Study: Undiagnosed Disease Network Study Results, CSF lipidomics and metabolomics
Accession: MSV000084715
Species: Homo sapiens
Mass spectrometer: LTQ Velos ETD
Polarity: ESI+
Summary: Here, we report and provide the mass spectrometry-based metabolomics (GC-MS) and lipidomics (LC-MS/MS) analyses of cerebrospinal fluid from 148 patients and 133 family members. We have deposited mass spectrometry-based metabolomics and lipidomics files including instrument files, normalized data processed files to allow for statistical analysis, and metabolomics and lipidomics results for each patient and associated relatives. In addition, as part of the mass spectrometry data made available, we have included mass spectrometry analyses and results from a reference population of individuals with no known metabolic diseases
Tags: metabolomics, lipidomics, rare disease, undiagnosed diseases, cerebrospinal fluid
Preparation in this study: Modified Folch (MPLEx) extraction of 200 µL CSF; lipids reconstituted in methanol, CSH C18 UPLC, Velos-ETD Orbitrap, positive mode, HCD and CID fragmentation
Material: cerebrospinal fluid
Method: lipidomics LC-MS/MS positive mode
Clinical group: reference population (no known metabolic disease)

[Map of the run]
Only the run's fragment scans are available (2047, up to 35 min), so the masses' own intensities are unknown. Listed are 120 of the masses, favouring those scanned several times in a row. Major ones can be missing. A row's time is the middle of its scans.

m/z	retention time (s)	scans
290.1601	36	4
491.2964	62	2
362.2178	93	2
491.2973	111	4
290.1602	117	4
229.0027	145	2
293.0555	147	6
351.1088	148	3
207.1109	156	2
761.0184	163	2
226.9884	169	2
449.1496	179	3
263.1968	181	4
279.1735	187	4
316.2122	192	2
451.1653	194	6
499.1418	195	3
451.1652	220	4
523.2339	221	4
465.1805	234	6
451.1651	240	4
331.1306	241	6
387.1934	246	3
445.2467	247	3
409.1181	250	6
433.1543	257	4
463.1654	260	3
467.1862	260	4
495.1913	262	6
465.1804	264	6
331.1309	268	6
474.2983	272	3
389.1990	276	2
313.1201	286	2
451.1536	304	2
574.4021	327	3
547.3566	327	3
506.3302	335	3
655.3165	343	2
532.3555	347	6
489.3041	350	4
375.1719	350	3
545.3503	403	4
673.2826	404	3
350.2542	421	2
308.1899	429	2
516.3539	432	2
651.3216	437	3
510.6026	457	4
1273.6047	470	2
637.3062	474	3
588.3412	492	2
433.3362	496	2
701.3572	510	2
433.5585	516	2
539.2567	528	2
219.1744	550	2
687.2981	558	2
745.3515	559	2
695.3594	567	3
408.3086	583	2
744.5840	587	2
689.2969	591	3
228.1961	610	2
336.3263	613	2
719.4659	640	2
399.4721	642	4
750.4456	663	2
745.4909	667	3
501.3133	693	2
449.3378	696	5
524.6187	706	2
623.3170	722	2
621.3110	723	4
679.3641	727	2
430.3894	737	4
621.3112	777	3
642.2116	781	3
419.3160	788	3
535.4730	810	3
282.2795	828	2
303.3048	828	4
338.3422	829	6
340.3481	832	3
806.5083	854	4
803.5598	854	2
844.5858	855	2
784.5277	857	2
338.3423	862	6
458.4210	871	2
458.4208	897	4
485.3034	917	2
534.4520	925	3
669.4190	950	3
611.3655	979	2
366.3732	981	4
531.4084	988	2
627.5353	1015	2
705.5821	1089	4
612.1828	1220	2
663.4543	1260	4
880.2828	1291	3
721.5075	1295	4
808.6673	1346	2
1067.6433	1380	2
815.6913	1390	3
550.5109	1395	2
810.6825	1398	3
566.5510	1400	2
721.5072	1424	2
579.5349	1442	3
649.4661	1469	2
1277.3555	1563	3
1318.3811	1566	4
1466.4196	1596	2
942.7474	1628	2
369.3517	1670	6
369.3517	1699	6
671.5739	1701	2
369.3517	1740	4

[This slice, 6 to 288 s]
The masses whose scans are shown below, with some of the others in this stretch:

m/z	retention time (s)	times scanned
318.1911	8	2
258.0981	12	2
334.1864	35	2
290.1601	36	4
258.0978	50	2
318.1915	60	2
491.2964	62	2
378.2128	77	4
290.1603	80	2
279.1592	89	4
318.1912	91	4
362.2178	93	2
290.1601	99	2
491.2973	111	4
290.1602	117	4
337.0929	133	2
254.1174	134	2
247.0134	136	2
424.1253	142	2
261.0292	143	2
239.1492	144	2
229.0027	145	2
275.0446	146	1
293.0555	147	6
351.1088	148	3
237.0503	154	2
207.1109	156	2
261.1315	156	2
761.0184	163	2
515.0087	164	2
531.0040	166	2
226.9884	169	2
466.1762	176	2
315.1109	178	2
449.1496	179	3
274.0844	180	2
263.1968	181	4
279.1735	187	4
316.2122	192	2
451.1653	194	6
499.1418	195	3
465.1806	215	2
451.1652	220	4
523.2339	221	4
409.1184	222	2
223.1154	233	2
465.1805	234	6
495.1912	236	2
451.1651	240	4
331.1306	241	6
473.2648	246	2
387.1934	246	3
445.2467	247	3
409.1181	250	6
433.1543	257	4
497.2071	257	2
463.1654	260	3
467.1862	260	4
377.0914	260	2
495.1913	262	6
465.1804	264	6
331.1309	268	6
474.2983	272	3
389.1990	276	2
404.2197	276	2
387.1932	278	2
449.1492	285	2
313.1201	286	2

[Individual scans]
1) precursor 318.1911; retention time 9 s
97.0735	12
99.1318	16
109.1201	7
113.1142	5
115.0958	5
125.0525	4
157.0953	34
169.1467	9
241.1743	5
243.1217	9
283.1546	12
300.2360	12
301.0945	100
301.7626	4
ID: The ion is C15H28NO6+. A better scan would help confirm this. Some main peaks are unassigned, so the spectrum may be mixed.

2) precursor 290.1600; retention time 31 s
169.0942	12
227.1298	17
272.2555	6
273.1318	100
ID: The ion is C13H24NO6+. A better scan would help confirm this.

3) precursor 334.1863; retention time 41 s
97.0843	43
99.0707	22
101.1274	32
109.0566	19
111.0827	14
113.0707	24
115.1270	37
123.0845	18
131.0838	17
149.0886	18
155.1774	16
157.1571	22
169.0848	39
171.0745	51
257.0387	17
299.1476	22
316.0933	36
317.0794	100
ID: By mass alone: 113.0707 C5H9N2O+.

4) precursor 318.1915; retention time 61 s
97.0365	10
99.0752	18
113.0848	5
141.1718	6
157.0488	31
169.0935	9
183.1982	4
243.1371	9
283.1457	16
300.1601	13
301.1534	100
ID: The ion is C15H28NO6+. A better scan would help confirm this.

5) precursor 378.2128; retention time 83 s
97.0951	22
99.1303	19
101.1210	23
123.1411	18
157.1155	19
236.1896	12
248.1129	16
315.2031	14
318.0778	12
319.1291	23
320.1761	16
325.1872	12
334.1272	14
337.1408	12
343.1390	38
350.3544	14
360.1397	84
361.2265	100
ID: Tentative composition C17H32NO8+. A better scan would help confirm this. Some main peaks are unassigned, so the spectrum may be mixed.

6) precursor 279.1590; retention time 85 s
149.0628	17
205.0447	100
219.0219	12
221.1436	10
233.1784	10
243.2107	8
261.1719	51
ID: The ion is C16H23O4+. A better scan would help confirm this. Some main peaks are unassigned, so the spectrum may be mixed.

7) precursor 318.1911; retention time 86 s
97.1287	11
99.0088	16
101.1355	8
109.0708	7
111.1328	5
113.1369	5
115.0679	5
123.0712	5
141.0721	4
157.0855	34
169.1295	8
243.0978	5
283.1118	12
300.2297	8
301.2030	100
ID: The ion is C15H28NO6+. A better scan would help confirm this. Some main peaks are unassigned, so the spectrum may be mixed.

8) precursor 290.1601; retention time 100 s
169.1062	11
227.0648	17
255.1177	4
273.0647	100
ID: The ion is C13H24NO6+. A better scan would help confirm this. Some main peaks are unassigned, so the spectrum may be mixed.

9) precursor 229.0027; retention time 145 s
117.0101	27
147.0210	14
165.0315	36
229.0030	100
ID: Tentative composition C5H11O6P2+.
Structure candidates for C5H10O6P2 [M+H]+, most likely first:
  OP1OCC2(CO1)COP(O)OC2 36%
  OP(O)OCC12COP(OC1)OC2 9%
  O=P(O)(O)CC12COP(OC1)OC2 3%
  other 52%
Peaks:
  229.0030 = C5H11O6P2+ precursor
  147.0210 = C5H8O3P+ (loss of H3O3P)

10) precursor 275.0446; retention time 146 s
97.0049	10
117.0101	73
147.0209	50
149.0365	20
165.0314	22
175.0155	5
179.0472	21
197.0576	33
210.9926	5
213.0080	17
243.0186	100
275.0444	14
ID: Likely calcium adduct ion: CaC10H14NO4Na+.

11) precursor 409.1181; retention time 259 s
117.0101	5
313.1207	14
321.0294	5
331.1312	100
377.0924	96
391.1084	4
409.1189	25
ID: Reads as metal adduct ion.

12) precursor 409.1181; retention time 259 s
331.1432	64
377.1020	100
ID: Reads as metal adduct ion. A better scan would help confirm this.

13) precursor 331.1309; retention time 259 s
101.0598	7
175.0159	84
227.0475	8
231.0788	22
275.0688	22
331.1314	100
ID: Tentative composition C15H24O6P+.
Structure candidates for C15H23O6P [M+H]+, most likely first:
  CCCCOP(=O)(OCC1(CO)COC1)Oc1ccccc1 (in silico) 15%
  other 85%
Peaks:
  331.1314 = C15H24O6P+ precursor
  275.0688 = C11H16O6P+ (loss of C4H8)
  231.0788 = C10H16O4P+
  227.0475 = C10H12O4P+
  175.0159 = C6H8O4P+
  101.0598 = C5H9O2+

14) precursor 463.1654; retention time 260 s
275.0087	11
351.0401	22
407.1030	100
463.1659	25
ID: Mass differences fit C4H8 to 407.1030. Candidate ion formulas, none certain: C29H23N2O4+, score 0.58. If right, neutral C29H22N2O4, [M+H]+.

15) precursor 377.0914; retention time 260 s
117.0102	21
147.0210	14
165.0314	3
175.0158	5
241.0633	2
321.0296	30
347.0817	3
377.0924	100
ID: Likely calcium adduct ion: CaC17H21O7+.

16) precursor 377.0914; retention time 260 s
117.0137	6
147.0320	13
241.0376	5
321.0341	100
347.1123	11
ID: Likely calcium adduct ion: CaC17H21O7+. A better scan would help confirm this.

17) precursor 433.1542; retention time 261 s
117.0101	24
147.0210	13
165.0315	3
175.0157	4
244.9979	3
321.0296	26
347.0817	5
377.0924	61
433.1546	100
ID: Tentative composition C19H31O7P2+.
Structure candidates for C19H30O7P2 [M+H]+, most likely first:
  CC(C)(C)c1ccc(OP2(=O)OCC3(COP(=O)(O)C3)CO2)c(C(C)(C)C)c1 (in silico) 16%
  other 84%
Peaks:
  433.1546 = C19H31O7P2+ precursor
  377.0924 = C15H23O7P2+ (loss of C4H8)
  347.0817 = C14H21O6P2+ (loss of C5H10O)
  321.0296 = C11H15O7P2+
  244.9979 = C5H11O7P2+
  175.0157 = C6H8O4P+
  165.0315 = C5H10O4P+
  147.0210 = C5H8O3P+

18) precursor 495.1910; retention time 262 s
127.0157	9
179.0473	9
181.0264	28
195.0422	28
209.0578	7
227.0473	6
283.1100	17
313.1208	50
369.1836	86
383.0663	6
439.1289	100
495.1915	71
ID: Mass differences fit C4H8 to 439.1289. Candidate ion formulas, none certain: C21H37O9P2+, score 0.83. If right, neutral C21H36O9P2, [M+H]+. Assuming C21H37O9P2+: fragments: 439.1289 C17H29O9P2+, 383.0663 C13H21O9P2+, 369.1836 C19H30O5P+, 313.1208 C15H22O5P+, 283.1100 C14H20O4P+, 227.0473 C10H12O4P+, 209.0578 C7H14O5P+, 195.0422 C6H12O5P+, 181.0264 C5H10O5P+, 179.0473 C6H12O4P+, 127.0157 C2H8O4P+.

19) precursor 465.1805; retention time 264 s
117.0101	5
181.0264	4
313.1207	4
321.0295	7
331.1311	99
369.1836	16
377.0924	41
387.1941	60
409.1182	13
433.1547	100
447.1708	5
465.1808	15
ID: Mass differences fit CH4O to 433.1547, C4H8 to 409.1182. Candidate ion formulas, none certain: C20H35O8P2+, score 0.66. If right, neutral C20H34O8P2, [M+H]+. Assuming C20H35O8P2+: fragment formulas: 447.1708 C20H33O7P2+, 433.1547 C19H31O7P2+, 409.1182 C16H27O8P2+, 377.0924 C15H23O7P2+, 369.1836 C19H30O5P+, 321.0295 C11H15O7P2+, 313.1207 C15H22O5P+, 181.0264 C5H10O5P+.

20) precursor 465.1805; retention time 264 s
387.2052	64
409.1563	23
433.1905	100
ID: No annotation.

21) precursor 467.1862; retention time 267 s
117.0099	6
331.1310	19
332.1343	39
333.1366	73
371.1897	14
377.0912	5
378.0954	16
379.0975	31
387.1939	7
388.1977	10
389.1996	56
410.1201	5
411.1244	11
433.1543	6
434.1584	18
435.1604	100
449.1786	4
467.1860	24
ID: Mass differences fit CH4O to 435.1604, C4H8 to 411.1244.

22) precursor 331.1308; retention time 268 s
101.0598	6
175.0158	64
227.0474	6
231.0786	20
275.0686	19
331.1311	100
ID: Tentative composition C15H24O6P+.
Structure candidates for C15H23O6P [M+H]+, most likely first:
  CCCCOP(=O)(OCC1(CO)COC1)Oc1ccccc1 (in silico) 15%
  other 85%
Peaks:
  331.1311 = C15H24O6P+ precursor
  275.0686 = C11H16O6P+ (loss of C4H8)
  231.0786 = C10H16O4P+
  227.0474 = C10H12O4P+
  175.0158 = C6H8O4P+
  101.0598 = C5H9O2+

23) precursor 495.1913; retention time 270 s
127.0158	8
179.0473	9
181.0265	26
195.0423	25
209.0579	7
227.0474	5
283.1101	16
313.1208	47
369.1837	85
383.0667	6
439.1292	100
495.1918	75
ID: Mass differences fit C4H8 to 439.1292. Candidate ion formulas, none certain: C21H37O9P2+, score 0.82. If right, neutral C21H36O9P2, [M+H]+. Assuming C21H37O9P2+: assigned ions: 439.1292 C17H29O9P2+, 383.0667 C13H21O9P2+, 369.1837 C19H30O5P+, 313.1208 C15H22O5P+, 283.1101 C14H20O4P+, 227.0474 C10H12O4P+, 209.0579 C7H14O5P+, 195.0423 C6H12O5P+, 181.0265 C5H10O5P+, 179.0473 C6H12O4P+, 127.0158 C2H8O4P+.

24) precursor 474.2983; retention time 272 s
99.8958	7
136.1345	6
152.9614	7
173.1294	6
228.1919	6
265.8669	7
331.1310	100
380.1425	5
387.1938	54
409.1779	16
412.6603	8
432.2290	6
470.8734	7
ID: Candidate ion formulas, none certain: C24H45NO6P+, score 0.24.

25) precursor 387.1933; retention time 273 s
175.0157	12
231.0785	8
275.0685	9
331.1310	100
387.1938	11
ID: Mass differences fit C4H8 to 331.1310. Candidate ion formulas, none certain: C19H32O6P+, score 0.58; C24H28NaO3+, score 0.09. Assuming C19H32O6P+: assigned ions: 331.1310 C15H24O6P+, 275.0685 C11H16O6P+, 231.0785 C10H16O4P+, 175.0157 C6H8O4P+.

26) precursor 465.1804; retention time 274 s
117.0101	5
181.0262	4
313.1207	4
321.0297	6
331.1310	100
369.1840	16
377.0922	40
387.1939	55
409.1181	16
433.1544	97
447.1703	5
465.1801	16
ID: Mass differences fit CH4O to 433.1544, C4H8 to 409.1181. Candidate ion formulas, none certain: C20H35O8P2+, score 0.65. If right, neutral C20H34O8P2, [M+H]+. Assuming C20H35O8P2+: assigned product ions: 447.1703 C20H33O7P2+, 433.1544 C19H31O7P2+, 409.1181 C16H27O8P2+, 377.0922 C15H23O7P2+, 369.1840 C19H30O5P+, 321.0297 C11H15O7P2+, 313.1207 C15H22O5P+, 181.0262 C5H10O5P+.

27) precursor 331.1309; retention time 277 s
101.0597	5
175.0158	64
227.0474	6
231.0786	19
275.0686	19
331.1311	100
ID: Tentative composition C15H24O6P+.
Structure candidates for C15H23O6P [M+H]+, most likely first:
  CCCCOP(=O)(OCC1(CO)COC1)Oc1ccccc1 (in silico) 15%
  other 85%
Peaks:
  331.1311 = C15H24O6P+ precursor
  275.0686 = C11H16O6P+ (loss of C4H8)
  231.0786 = C10H16O4P+
  227.0474 = C10H12O4P+
  175.0158 = C6H8O4P+
  101.0597 = C5H9O2+

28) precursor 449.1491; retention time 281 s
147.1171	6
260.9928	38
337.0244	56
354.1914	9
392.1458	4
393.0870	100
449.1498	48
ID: Mass differences fit C4H8 to 393.0870. By mass alone: 147.1171 C11H15+.

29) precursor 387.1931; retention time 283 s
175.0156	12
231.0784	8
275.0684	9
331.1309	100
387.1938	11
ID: Mass differences fit C4H8 to 331.1309. Candidate ion formulas, none certain: C19H32O6P+, score 0.56. Assuming C19H32O6P+: fragments: 331.1309 C15H24O6P+, 275.0684 C11H16O6P+, 231.0784 C10H16O4P+, 175.0156 C6H8O4P+.

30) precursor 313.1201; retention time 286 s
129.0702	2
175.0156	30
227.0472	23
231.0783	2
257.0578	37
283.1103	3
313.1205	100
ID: Mass differences fit C4H8 to 257.0578. Candidate ion formulas, none certain: C15H22O5P+, score 0.77; C20H18NaO2+, score 0.17. If right, neutral C15H21O5P, [M+H]+. Assuming C15H22O5P+: fragments: 283.1103 C14H20O4P+, 257.0578 C11H14O5P+, 231.0783 C10H16O4P+, 227.0472 C10H12O4P+, 175.0156 C6H8O4P+, 129.0702 C10H9+.

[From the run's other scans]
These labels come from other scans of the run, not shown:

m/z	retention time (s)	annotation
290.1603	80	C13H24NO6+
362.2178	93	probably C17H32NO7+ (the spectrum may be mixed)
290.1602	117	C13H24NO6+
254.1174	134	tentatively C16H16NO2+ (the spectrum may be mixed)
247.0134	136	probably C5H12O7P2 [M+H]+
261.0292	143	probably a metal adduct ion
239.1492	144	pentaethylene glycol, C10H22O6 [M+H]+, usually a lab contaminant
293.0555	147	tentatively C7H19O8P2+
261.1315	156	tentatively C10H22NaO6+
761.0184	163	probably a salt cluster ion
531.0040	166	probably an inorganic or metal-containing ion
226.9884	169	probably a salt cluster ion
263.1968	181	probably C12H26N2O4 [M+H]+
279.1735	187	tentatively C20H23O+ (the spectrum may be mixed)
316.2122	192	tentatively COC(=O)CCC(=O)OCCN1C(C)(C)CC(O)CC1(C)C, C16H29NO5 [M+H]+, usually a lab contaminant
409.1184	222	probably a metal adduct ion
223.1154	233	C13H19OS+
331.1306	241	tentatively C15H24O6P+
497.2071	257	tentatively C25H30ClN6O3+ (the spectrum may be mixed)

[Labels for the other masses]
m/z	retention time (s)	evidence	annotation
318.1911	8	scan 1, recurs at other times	probably C15H28NO6+ (the spectrum may be mixed) (perhaps background, or a peak's tail)
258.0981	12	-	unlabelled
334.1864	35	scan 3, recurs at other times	unlabelled (perhaps background, or a peak's tail)
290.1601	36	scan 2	probably C13H24NO6+
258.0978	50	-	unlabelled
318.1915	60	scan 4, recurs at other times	probably C15H28NO6+ (perhaps background, or a peak's tail)
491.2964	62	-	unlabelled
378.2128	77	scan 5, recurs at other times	tentatively C17H32NO8+ (the spectrum may be mixed) (perhaps background, or a peak's tail)
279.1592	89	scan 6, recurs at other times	probably C16H23O4+ (the spectrum may be mixed) (perhaps background, or a peak's tail)
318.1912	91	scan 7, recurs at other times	probably C15H28NO6+ (the spectrum may be mixed) (perhaps background, or a peak's tail)
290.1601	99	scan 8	probably C13H24NO6+ (the spectrum may be mixed)
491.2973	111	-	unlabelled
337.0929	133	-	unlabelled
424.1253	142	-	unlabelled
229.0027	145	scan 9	tentatively C5H11O6P2+
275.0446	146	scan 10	probably a calcium adduct ion
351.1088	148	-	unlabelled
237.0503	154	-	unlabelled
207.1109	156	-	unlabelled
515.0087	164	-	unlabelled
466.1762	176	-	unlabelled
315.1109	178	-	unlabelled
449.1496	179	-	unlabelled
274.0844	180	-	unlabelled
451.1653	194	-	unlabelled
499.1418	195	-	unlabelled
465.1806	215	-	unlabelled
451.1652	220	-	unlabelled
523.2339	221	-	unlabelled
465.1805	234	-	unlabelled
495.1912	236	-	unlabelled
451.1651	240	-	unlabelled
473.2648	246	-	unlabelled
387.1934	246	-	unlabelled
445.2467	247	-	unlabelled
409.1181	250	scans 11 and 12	probably a metal adduct ion
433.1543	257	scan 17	tentatively C19H31O7P2+
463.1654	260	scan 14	unlabelled
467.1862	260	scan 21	unlabelled
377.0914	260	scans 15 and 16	probably a calcium adduct ion
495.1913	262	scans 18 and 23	unlabelled
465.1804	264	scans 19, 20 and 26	unlabelled
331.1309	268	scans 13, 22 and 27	tentatively C15H24O6P+
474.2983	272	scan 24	unlabelled
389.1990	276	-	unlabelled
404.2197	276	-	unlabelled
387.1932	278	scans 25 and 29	unlabelled
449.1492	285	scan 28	unlabelled
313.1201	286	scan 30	unlabelled